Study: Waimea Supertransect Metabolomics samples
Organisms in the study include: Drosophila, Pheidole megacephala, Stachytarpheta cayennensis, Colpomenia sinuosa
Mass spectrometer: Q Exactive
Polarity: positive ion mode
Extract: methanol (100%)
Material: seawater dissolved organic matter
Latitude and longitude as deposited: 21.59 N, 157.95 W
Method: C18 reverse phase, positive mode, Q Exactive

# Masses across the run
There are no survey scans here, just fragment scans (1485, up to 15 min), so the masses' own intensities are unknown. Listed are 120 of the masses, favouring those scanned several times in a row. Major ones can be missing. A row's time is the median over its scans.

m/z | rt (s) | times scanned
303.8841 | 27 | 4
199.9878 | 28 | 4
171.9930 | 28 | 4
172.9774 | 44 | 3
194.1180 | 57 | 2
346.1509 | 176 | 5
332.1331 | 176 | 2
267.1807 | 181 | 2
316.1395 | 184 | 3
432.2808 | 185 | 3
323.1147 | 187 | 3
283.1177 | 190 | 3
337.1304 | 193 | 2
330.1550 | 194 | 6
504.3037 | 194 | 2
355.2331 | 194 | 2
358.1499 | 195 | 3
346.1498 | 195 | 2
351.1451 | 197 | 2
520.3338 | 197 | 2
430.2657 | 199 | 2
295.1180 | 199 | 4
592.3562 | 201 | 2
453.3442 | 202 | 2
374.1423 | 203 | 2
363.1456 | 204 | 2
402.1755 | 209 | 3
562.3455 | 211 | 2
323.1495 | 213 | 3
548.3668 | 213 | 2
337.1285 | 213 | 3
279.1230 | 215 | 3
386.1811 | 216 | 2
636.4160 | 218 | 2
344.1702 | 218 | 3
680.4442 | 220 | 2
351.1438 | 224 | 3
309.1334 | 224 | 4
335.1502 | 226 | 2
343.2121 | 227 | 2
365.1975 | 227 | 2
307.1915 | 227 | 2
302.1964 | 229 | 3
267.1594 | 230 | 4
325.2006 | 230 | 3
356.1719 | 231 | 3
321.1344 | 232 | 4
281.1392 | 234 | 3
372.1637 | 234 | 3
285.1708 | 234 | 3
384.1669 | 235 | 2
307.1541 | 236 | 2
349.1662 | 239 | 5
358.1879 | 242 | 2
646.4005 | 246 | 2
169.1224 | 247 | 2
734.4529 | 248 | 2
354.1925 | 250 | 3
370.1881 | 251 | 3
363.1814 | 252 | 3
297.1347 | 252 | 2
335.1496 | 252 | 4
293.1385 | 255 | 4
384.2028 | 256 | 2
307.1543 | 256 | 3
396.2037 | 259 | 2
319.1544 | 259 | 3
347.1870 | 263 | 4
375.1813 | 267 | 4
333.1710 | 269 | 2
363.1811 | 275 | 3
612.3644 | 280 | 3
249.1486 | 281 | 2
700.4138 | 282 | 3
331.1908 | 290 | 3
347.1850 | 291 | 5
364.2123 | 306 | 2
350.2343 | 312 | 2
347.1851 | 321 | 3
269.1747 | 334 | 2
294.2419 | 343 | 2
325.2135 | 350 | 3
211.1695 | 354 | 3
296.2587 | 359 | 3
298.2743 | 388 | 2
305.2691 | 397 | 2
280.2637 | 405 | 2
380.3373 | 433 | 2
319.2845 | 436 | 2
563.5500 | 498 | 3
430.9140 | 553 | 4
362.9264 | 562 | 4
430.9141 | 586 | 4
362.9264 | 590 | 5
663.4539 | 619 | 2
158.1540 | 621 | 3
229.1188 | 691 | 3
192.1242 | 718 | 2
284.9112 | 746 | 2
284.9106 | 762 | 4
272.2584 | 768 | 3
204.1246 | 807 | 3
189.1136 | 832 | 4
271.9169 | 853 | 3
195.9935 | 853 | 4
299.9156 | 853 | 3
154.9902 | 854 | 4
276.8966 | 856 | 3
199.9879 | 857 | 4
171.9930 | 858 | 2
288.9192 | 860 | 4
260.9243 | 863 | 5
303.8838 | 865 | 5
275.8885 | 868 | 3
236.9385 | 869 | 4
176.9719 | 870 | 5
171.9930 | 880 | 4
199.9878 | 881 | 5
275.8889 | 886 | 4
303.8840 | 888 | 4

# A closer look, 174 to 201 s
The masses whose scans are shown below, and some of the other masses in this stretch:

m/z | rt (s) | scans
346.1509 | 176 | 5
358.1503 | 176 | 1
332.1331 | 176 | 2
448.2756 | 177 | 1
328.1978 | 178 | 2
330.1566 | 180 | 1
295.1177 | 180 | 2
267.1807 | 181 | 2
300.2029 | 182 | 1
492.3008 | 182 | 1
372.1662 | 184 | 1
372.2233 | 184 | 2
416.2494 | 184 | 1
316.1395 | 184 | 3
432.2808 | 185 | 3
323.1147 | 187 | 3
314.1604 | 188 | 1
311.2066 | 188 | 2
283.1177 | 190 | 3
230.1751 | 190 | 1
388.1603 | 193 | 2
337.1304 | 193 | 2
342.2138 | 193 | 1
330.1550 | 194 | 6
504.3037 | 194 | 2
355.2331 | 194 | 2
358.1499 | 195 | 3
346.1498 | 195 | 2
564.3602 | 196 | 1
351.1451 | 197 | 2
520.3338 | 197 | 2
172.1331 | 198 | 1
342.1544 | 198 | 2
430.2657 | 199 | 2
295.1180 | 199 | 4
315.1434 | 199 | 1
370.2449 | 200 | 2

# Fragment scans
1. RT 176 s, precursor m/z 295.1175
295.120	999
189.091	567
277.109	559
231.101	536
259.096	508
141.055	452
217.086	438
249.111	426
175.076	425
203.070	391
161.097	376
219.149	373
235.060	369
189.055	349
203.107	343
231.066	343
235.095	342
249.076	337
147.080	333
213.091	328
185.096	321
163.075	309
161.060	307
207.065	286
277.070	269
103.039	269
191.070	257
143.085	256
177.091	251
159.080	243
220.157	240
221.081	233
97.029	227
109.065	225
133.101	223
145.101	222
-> Composition C15H19O6+; not identified further.
Assigned peaks:
- 97.029 C5H5O2+
- 103.039 C4H7O3+
- 109.065 C7H9O+
- 133.101 C10H13+
- 141.055 C7H9O3+
- 143.085 C11H11+
- 145.101 C11H13+
- 147.080 C10H11O+
- 159.080 C11H11O+
- 161.060 C10H9O2+
- 161.097 C11H13O+
- 163.075 C10H11O2+
- 175.076 C11H11O2+
- 177.091 C11H13O2+
- 189.055 C11H9O3+
- 189.091 C12H13O2+
- 191.070 C11H11O3+
- 203.107 C13H15O2+ (C2H4O4 lost)
- 207.065 C11H11O4+ (C4H8O2 lost)
- 221.081 C12H13O4+ (C3H6O2 lost)
- 231.066 C13H11O4+
- 235.060 C12H11O5+ (C3H8O lost)
- 249.076 C13H13O5+ (C2H6O lost)
- 277.109 C15H17O5+ (H2O lost)
- 295.120 C15H19O6+ precursor

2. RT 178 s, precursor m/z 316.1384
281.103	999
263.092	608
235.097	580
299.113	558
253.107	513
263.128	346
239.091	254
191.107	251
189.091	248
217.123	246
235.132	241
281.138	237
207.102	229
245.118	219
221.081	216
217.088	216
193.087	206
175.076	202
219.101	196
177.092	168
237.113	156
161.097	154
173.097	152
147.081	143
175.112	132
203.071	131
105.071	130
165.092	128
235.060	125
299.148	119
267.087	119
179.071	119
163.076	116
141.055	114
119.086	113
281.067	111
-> Likely formula C14H18O7 ([M+NH4]+, ion C14H22NO7+).
Assigned peaks:
- 105.071 C8H9+
- 119.086 C9H11+
- 141.055 C7H9O3+
- 147.081 C10H11O+
- 161.097 C11H13O+
- 163.076 C10H11O2+
- 165.092 C10H13O2+
- 173.097 C12H13O+
- 175.076 C11H11O2+
- 175.112 C12H15O+
- 177.092 C11H13O2+
- 179.071 C10H11O3+
- 189.091 C12H13O2+
- 191.107 C12H15O2+
- 193.087 C11H13O3+
- 203.071 C12H11O3+
- 207.102 C12H15O3+
- 221.081 C12H13O4+
- 235.060 C12H11O5+
- 235.097 C13H15O4+
- 237.113 C13H17O4+ (CH5NO3 lost)
- 253.107 C13H17O5+ (CH5NO2 lost)
- 263.092 C14H15O5+ (2 H2O + NH3 lost)
- 267.087 C13H15O6+
- 281.103 C14H17O6+ (H2O + NH3 lost)
- 299.113 C14H19O7+ (NH3 lost)

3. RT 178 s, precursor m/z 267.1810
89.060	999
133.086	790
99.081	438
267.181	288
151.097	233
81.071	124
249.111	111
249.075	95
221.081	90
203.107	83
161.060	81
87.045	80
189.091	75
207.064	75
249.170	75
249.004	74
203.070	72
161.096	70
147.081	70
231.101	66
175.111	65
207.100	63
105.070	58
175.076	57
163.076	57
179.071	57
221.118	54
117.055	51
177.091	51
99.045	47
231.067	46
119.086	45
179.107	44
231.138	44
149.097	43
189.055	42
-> Likely formula C12H26O6 ([M+H]+, ion C12H27O6+).
Assigned peaks:
- 81.071 C6H9+
- 87.045 C4H7O2+
- 89.060 C4H9O2+
- 99.045 C5H7O2+
- 99.081 C6H11O+
- 105.070 C8H9+
- 117.055 C5H9O3+
- 119.086 C9H11+
- 133.086 C6H13O3+
- 149.097 C10H13O+
- 151.097 C6H15O4+
- 179.107 C11H15O2+
- 249.170 C12H25O5+ (H2O lost)
- 267.181 C12H27O6+ precursor

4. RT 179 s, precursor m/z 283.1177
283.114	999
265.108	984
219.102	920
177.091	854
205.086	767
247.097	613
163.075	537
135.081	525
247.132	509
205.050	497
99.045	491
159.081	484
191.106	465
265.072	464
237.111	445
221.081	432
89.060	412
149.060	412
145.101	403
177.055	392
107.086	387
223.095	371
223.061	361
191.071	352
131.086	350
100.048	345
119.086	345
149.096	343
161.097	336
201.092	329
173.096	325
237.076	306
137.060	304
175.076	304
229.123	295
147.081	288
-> Composition C14H19O6+; not identified further.
Assigned peaks:
- 89.060 C4H9O2+
- 99.045 C5H7O2+
- 107.086 C8H11+
- 119.086 C9H11+
- 131.086 C10H11+
- 135.081 C9H11O+
- 137.060 C8H9O2+
- 145.101 C11H13+
- 147.081 C10H11O+
- 149.060 C9H9O2+
- 149.096 C10H13O+
- 159.081 C11H11O+
- 161.097 C11H13O+
- 163.075 C10H11O2+
- 173.096 C12H13O+
- 175.076 C11H11O2+
- 177.055 C10H9O3+
- 177.091 C11H13O2+
- 191.071 C11H11O3+ (C3H8O3 lost)
- 201.092 C13H13O2+
- 205.050 C11H9O4+
- 205.086 C12H13O3+ (C2H6O3 lost)
- 219.102 C13H15O3+ (CH2O2 + H2O lost)
- 223.061 C11H11O5+ (C3H8O lost)
- 237.076 C12H13O5+ (C2H6O lost)
- 247.097 C14H15O4+ (2 H2O lost)
- 265.108 C14H17O5+ (H2O lost)

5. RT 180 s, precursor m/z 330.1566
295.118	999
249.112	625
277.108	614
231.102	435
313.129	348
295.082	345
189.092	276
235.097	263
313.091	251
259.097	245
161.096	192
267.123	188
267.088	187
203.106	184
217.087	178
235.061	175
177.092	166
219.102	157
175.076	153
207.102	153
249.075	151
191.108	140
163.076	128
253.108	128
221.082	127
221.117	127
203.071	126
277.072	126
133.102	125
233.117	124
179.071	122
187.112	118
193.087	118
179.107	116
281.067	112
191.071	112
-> Likely formula C15H20O7 ([M+NH4]+, ion C15H24NO7+).
Assigned peaks:
- 133.102 C10H13+
- 161.096 C11H13O+
- 163.076 C10H11O2+
- 175.076 C11H11O2+
- 177.092 C11H13O2+
- 179.071 C10H11O3+
- 179.107 C11H15O2+
- 187.112 C13H15O+
- 189.092 C12H13O2+
- 191.108 C12H15O2+
- 193.087 C11H13O3+
- 203.071 C12H11O3+
- 207.102 C12H15O3+
- 217.087 C13H13O3+
- 219.102 C13H15O3+
- 221.082 C12H13O4+
- 221.117 C13H17O3+
- 231.102 C14H15O3+
- 233.117 C14H17O3+
- 235.061 C12H11O5+
- 235.097 C13H15O4+
- 249.112 C14H17O4+
- 253.108 C13H17O5+ (C2H7NO2 lost)
- 259.097 C15H15O4+
- 267.088 C13H15O6+
- 267.123 C14H19O5+ (CH5NO2 lost)
- 277.108 C15H17O5+ (2 H2O + NH3 lost)
- 295.118 C15H19O6+ (H2O + NH3 lost)
- 313.129 C15H21O7+ (NH3 lost)

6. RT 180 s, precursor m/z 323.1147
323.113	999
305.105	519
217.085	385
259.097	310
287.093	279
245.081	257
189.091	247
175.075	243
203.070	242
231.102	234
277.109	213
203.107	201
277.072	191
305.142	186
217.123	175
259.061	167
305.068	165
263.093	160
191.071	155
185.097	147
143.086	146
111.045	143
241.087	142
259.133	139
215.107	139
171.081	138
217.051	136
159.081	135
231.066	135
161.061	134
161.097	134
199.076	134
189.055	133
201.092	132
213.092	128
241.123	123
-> Ion formula probably C16H19O7+.
Assigned peaks:
- 111.045 C6H7O2+
- 143.086 C11H11+
- 159.081 C11H11O+
- 161.061 C10H9O2+
- 161.097 C11H13O+
- 171.081 C12H11O+
- 185.097 C13H13O+
- 189.055 C11H9O3+
- 189.091 C12H13O2+
- 191.071 C11H11O3+
- 199.076 C13H11O2+
- 201.092 C13H13O2+
- 203.107 C13H15O2+
- 213.092 C14H13O2+
- 215.107 C14H15O2+
- 217.051 C12H9O4+
- 217.123 C14H17O2+
- 231.066 C13H11O4+ (C3H8O3 lost)
- 231.102 C14H15O3+ (C2H4O4 lost)
- 241.087 C15H13O3+
- 259.061 C14H11O5+
- 259.097 C15H15O4+ (CH2O2 + H2O lost)
- 263.093 C14H15O5+ (C2H4O2 lost)
- 277.072 C14H13O6+ (C2H6O lost)
- 277.109 C15H17O5+ (CH2O2 lost)
- 287.093 C16H15O5+ (2 H2O lost)
- 305.105 C16H17O6+ (H2O lost)
- 323.113 C16H19O7+ precursor

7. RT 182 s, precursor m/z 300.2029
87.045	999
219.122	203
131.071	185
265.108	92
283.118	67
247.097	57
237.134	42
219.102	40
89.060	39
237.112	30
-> Low-mass fragments fit 87.045 C4H7O2+.

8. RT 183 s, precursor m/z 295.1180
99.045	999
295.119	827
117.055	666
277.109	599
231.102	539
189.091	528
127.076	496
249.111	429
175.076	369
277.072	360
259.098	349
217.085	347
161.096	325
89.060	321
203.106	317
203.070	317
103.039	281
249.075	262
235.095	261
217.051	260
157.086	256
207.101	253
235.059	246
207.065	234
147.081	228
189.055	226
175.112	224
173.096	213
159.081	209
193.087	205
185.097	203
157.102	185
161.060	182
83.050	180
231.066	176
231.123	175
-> Composition C15H19O6+; not identified further.
Assigned peaks:
- 83.050 C5H7O+
- 89.060 C4H9O2+
- 99.045 C5H7O2+
- 103.039 C4H7O3+
- 117.055 C5H9O3+
- 127.076 C7H11O2+
- 147.081 C10H11O+
- 157.086 C8H13O3+
- 157.102 C12H13+
- 159.081 C11H11O+
- 161.060 C10H9O2+
- 161.096 C11H13O+
- 173.096 C12H13O+
- 175.076 C11H11O2+
- 175.112 C12H15O+
- 185.097 C13H13O+
- 189.055 C11H9O3+
- 189.091 C12H13O2+
- 193.087 C11H13O3+
- 203.070 C12H11O3+ (C3H8O3 lost)
- 217.051 C12H9O4+
- 231.066 C13H11O4+
- 231.102 C14H15O3+ (CH2O2 + H2O lost)
- 259.098 C15H15O4+ (2 H2O lost)
- 277.109 C15H17O5+ (H2O lost)
- 295.119 C15H19O6+ precursor

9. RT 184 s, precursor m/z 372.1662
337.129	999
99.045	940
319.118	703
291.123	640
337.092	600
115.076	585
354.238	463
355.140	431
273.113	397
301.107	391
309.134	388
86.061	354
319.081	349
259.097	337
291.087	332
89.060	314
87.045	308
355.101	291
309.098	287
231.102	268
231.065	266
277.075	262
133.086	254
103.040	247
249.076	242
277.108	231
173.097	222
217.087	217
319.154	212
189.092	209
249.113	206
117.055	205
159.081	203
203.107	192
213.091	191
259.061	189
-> Composition C17H26NO8+; not identified further.
Assigned peaks:
- 87.045 C4H7O2+
- 89.060 C4H9O2+
- 99.045 C5H7O2+
- 103.040 C4H7O3+
- 115.076 C6H11O2+
- 117.055 C5H9O3+
- 133.086 C6H13O3+
- 159.081 C11H11O+
- 173.097 C12H13O+
- 189.092 C12H13O2+
- 203.107 C13H15O2+
- 213.091 C14H13O2+
- 231.102 C14H15O3+
- 249.113 C14H17O4+
- 259.061 C14H11O5+
- 259.097 C15H15O4+
- 273.113 C16H17O4+
- 277.108 C15H17O5+
- 291.087 C15H15O6+
- 291.123 C16H19O5+
- 301.107 C17H17O5+
- 309.098 C15H17O7+
- 309.134 C16H21O6+ (CH5NO2 lost)
- 319.118 C17H19O6+ (2 H2O + NH3 lost)
- 337.129 C17H21O7+ (H2O + NH3 lost)
- 355.140 C17H23O8+ (NH3 lost)

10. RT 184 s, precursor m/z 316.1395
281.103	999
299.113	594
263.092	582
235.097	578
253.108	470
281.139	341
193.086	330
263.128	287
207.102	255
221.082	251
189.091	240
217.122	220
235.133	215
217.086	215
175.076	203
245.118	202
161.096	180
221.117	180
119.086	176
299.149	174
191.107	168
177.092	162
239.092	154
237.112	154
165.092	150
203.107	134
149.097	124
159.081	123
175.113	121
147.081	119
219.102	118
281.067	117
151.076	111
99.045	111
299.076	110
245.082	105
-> Likely formula C14H18O7 ([M+NH4]+, ion C14H22NO7+).
Assigned peaks:
- 99.045 C5H7O2+
- 119.086 C9H11+
- 147.081 C10H11O+
- 149.097 C10H13O+
- 151.076 C9H11O2+
- 159.081 C11H11O+
- 161.096 C11H13O+
- 165.092 C10H13O2+
- 175.076 C11H11O2+
- 175.113 C12H15O+
- 177.092 C11H13O2+
- 189.091 C12H13O2+
- 191.107 C12H15O2+
- 193.086 C11H13O3+
- 203.107 C13H15O2+
- 207.102 C12H15O3+
- 217.086 C13H13O3+
- 219.102 C13H15O3+
- 221.082 C12H13O4+
- 235.097 C13H15O4+
- 239.092 C12H15O5+ (C2H7NO2 lost)
- 245.082 C14H13O4+
- 253.108 C13H17O5+ (CH5NO2 lost)
- 263.092 C14H15O5+ (2 H2O + NH3 lost)
- 281.103 C14H17O6+ (H2O + NH3 lost)
- 299.113 C14H19O7+ (NH3 lost)

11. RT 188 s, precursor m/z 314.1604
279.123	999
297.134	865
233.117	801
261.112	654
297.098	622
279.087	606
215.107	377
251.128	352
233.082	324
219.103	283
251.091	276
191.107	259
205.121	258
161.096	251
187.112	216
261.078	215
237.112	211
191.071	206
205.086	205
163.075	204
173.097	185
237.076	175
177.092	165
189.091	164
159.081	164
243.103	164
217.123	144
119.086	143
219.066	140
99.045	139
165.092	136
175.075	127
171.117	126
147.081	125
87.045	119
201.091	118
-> Likely formula C15H20O6 ([M+NH4]+, ion C15H24NO6+).
Assigned peaks:
- 87.045 C4H7O2+
- 99.045 C5H7O2+
- 119.086 C9H11+
- 147.081 C10H11O+
- 159.081 C11H11O+
- 161.096 C11H13O+
- 165.092 C10H13O2+
- 171.117 C13H15+
- 173.097 C12H13O+
- 177.092 C11H13O2+
- 187.112 C13H15O+
- 189.091 C12H13O2+
- 191.107 C12H15O2+
- 201.091 C13H13O2+
- 205.086 C12H13O3+
- 215.107 C14H15O2+
- 217.123 C14H17O2+
- 219.066 C12H11O4+
- 219.103 C13H15O3+
- 233.082 C13H13O4+
- 233.117 C14H17O3+
- 237.076 C12H13O5+
- 237.112 C13H17O4+ (C2H7NO2 lost)
- 243.103 C15H15O3+
- 251.128 C14H19O4+ (CH5NO2 lost)
- 279.123 C15H19O5+ (H2O + NH3 lost)
- 297.134 C15H21O6+ (NH3 lost)

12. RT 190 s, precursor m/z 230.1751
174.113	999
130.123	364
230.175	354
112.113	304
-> Likely Icaridin, CCC(C)OC(=O)N1CCCCC1CCO (C12H23NO3, [M+H]+). Class: Piperidines.
Assigned peaks:
- 112.113 C7H14N+
- 130.123 C7H16NO+
- 174.113 C8H16NO3+ (C4H8 lost)
- 230.175 C12H24NO3+ precursor
Chance of each structure for C12H23NO3 [M+H]+:
- Icaridin, CCC(C)OC(=O)N1CCCCC1CCO, p=0.81
- not listed, p=0.19

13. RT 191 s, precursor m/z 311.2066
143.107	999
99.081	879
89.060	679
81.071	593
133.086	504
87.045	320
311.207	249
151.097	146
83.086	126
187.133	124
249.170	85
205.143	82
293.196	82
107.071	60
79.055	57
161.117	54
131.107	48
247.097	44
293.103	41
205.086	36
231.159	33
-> Likely formula C14H30O7 ([M+H]+, ion C14H31O7+).
Assigned peaks:
- 79.055 C6H7+
- 81.071 C6H9+
- 83.086 C6H11+
- 87.045 C4H7O2+
- 89.060 C4H9O2+
- 99.081 C6H11O+
- 107.071 C4H11O3+
- 131.107 C7H15O2+
- 133.086 C6H13O3+
- 143.107 C8H15O2+
- 151.097 C6H15O4+
- 161.117 C8H17O3+
- 205.143 C10H21O4+
- 249.170 C12H25O5+ (C2H6O2 lost)
- 293.196 C14H29O6+ (H2O lost)
- 311.207 C14H31O7+ precursor

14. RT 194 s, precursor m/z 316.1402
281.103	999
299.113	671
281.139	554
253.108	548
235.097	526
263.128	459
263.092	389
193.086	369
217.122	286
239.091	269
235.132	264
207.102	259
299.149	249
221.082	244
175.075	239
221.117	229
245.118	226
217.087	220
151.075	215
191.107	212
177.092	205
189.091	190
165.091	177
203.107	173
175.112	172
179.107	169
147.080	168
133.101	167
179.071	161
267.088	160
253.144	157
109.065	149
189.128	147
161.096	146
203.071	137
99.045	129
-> Likely formula C14H18O7 ([M+NH4]+, ion C14H22NO7+).
Assigned peaks:
- 99.045 C5H7O2+
- 109.065 C7H9O+
- 133.101 C10H13+
- 147.080 C10H11O+
- 151.075 C9H11O2+
- 161.096 C11H13O+
- 165.091 C10H13O2+
- 175.075 C11H11O2+
- 175.112 C12H15O+
- 177.092 C11H13O2+
- 179.071 C10H11O3+
- 179.107 C11H15O2+
- 189.091 C12H13O2+
- 189.128 C13H17O+
- 191.107 C12H15O2+
- 193.086 C11H13O3+
- 203.071 C12H11O3+
- 203.107 C13H15O2+
- 207.102 C12H15O3+
- 217.087 C13H13O3+
- 221.082 C12H13O4+
- 221.117 C13H17O3+ (CH5NO4 lost)
- 235.097 C13H15O4+
- 253.108 C13H17O5+ (CH5NO2 lost)
- 263.092 C14H15O5+ (2 H2O + NH3 lost)
- 267.088 C13H15O6+
- 281.103 C14H17O6+ (H2O + NH3 lost)
- 299.113 C14H19O7+ (NH3 lost)

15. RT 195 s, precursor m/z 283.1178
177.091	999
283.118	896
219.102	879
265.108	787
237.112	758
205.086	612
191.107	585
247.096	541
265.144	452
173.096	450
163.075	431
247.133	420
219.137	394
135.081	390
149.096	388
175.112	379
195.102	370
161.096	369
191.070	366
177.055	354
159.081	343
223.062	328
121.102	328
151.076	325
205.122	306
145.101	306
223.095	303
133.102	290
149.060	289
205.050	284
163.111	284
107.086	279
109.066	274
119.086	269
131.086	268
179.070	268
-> Composition C14H19O6+; not identified further.
Assigned peaks:
- 107.086 C8H11+
- 109.066 C7H9O+
- 119.086 C9H11+
- 121.102 C9H13+
- 131.086 C10H11+
- 133.102 C10H13+
- 135.081 C9H11O+
- 145.101 C11H13+
- 149.060 C9H9O2+
- 149.096 C10H13O+
- 151.076 C9H11O2+
- 159.081 C11H11O+
- 161.096 C11H13O+
- 163.075 C10H11O2+
- 175.112 C12H15O+
- 177.055 C10H9O3+
- 177.091 C11H13O2+
- 179.070 C10H11O3+
- 191.107 C12H15O2+ (C2H4O4 lost)
- 195.102 C11H15O3+ (C3H4O3 lost)
- 205.050 C11H9O4+
- 219.102 C13H15O3+ (CH2O2 + H2O lost)
- 223.062 C11H11O5+ (C3H8O lost)
- 237.112 C13H17O4+ (CH2O2 lost)
- 247.096 C14H15O4+ (2 H2O lost)
- 265.108 C14H17O5+ (H2O lost)
- 283.118 C14H19O6+ precursor

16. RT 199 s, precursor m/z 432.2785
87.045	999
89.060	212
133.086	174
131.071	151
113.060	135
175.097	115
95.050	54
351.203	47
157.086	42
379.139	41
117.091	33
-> Likely Nonaethylene glycol, OCCOCCOCCOCCOCCOCCOCCOCCOCCO (C18H38O10, [M+NH4]+).
Assigned peaks:
- 87.045 C4H7O2+
- 89.060 C4H9O2+
- 95.050 C6H7O+
- 113.060 C6H9O2+
- 131.071 C6H11O3+
- 133.086 C6H13O3+
- 157.086 C8H13O3+
- 175.097 C8H15O4+
- 351.203 C16H31O8+
Chance of each structure for C18H38O10 [M+NH4]+:
- Nonaethylene glycol, OCCOCCOCCOCCOCCOCCOCCOCCOCCO, p=0.77
- not listed, p=0.23

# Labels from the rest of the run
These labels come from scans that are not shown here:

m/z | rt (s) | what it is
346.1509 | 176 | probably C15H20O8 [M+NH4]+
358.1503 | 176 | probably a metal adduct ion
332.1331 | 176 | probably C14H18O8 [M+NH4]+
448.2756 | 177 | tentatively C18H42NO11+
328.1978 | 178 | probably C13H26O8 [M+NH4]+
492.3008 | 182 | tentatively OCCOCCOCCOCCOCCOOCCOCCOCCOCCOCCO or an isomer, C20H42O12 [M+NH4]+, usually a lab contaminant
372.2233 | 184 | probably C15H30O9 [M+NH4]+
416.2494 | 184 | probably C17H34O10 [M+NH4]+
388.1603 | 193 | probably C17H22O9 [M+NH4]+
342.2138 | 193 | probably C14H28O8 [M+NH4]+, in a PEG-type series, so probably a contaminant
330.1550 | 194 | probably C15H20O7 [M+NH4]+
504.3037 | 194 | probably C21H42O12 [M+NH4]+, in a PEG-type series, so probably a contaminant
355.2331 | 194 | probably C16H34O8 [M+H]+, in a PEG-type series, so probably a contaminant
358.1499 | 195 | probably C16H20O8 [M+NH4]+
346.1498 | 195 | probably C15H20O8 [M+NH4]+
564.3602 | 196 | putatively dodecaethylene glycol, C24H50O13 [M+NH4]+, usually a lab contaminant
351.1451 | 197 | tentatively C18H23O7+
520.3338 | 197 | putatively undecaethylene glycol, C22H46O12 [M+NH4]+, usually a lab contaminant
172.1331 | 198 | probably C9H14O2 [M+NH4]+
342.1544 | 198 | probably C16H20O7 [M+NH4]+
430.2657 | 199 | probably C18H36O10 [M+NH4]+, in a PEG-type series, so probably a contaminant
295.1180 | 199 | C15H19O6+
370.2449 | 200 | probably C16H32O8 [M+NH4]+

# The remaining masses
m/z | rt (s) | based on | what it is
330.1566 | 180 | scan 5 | probably C15H20O7 [M+NH4]+
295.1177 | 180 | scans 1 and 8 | C15H19O6+
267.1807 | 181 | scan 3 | probably C12H26O6 [M+H]+, in a PEG-type series, so probably a contaminant
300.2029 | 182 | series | likely an ethoxylated polymer, one of a series 44.026 Da apart in neutral mass
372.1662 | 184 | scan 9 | C17H26NO8+
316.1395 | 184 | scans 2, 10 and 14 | probably C14H18O7 [M+NH4]+
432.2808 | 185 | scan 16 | likely Nonaethylene glycol, C18H38O10 [M+NH4]+, usually a lab contaminant
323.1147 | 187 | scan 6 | tentatively C16H19O7+
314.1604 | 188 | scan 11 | probably C15H20O6 [M+NH4]+
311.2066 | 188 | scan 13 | probably C14H30O7 [M+H]+, in a PEG-type series, so probably a contaminant
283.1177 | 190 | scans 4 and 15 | C14H19O6+
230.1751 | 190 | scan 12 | likely Icaridin, C12H23NO3 [M+H]+
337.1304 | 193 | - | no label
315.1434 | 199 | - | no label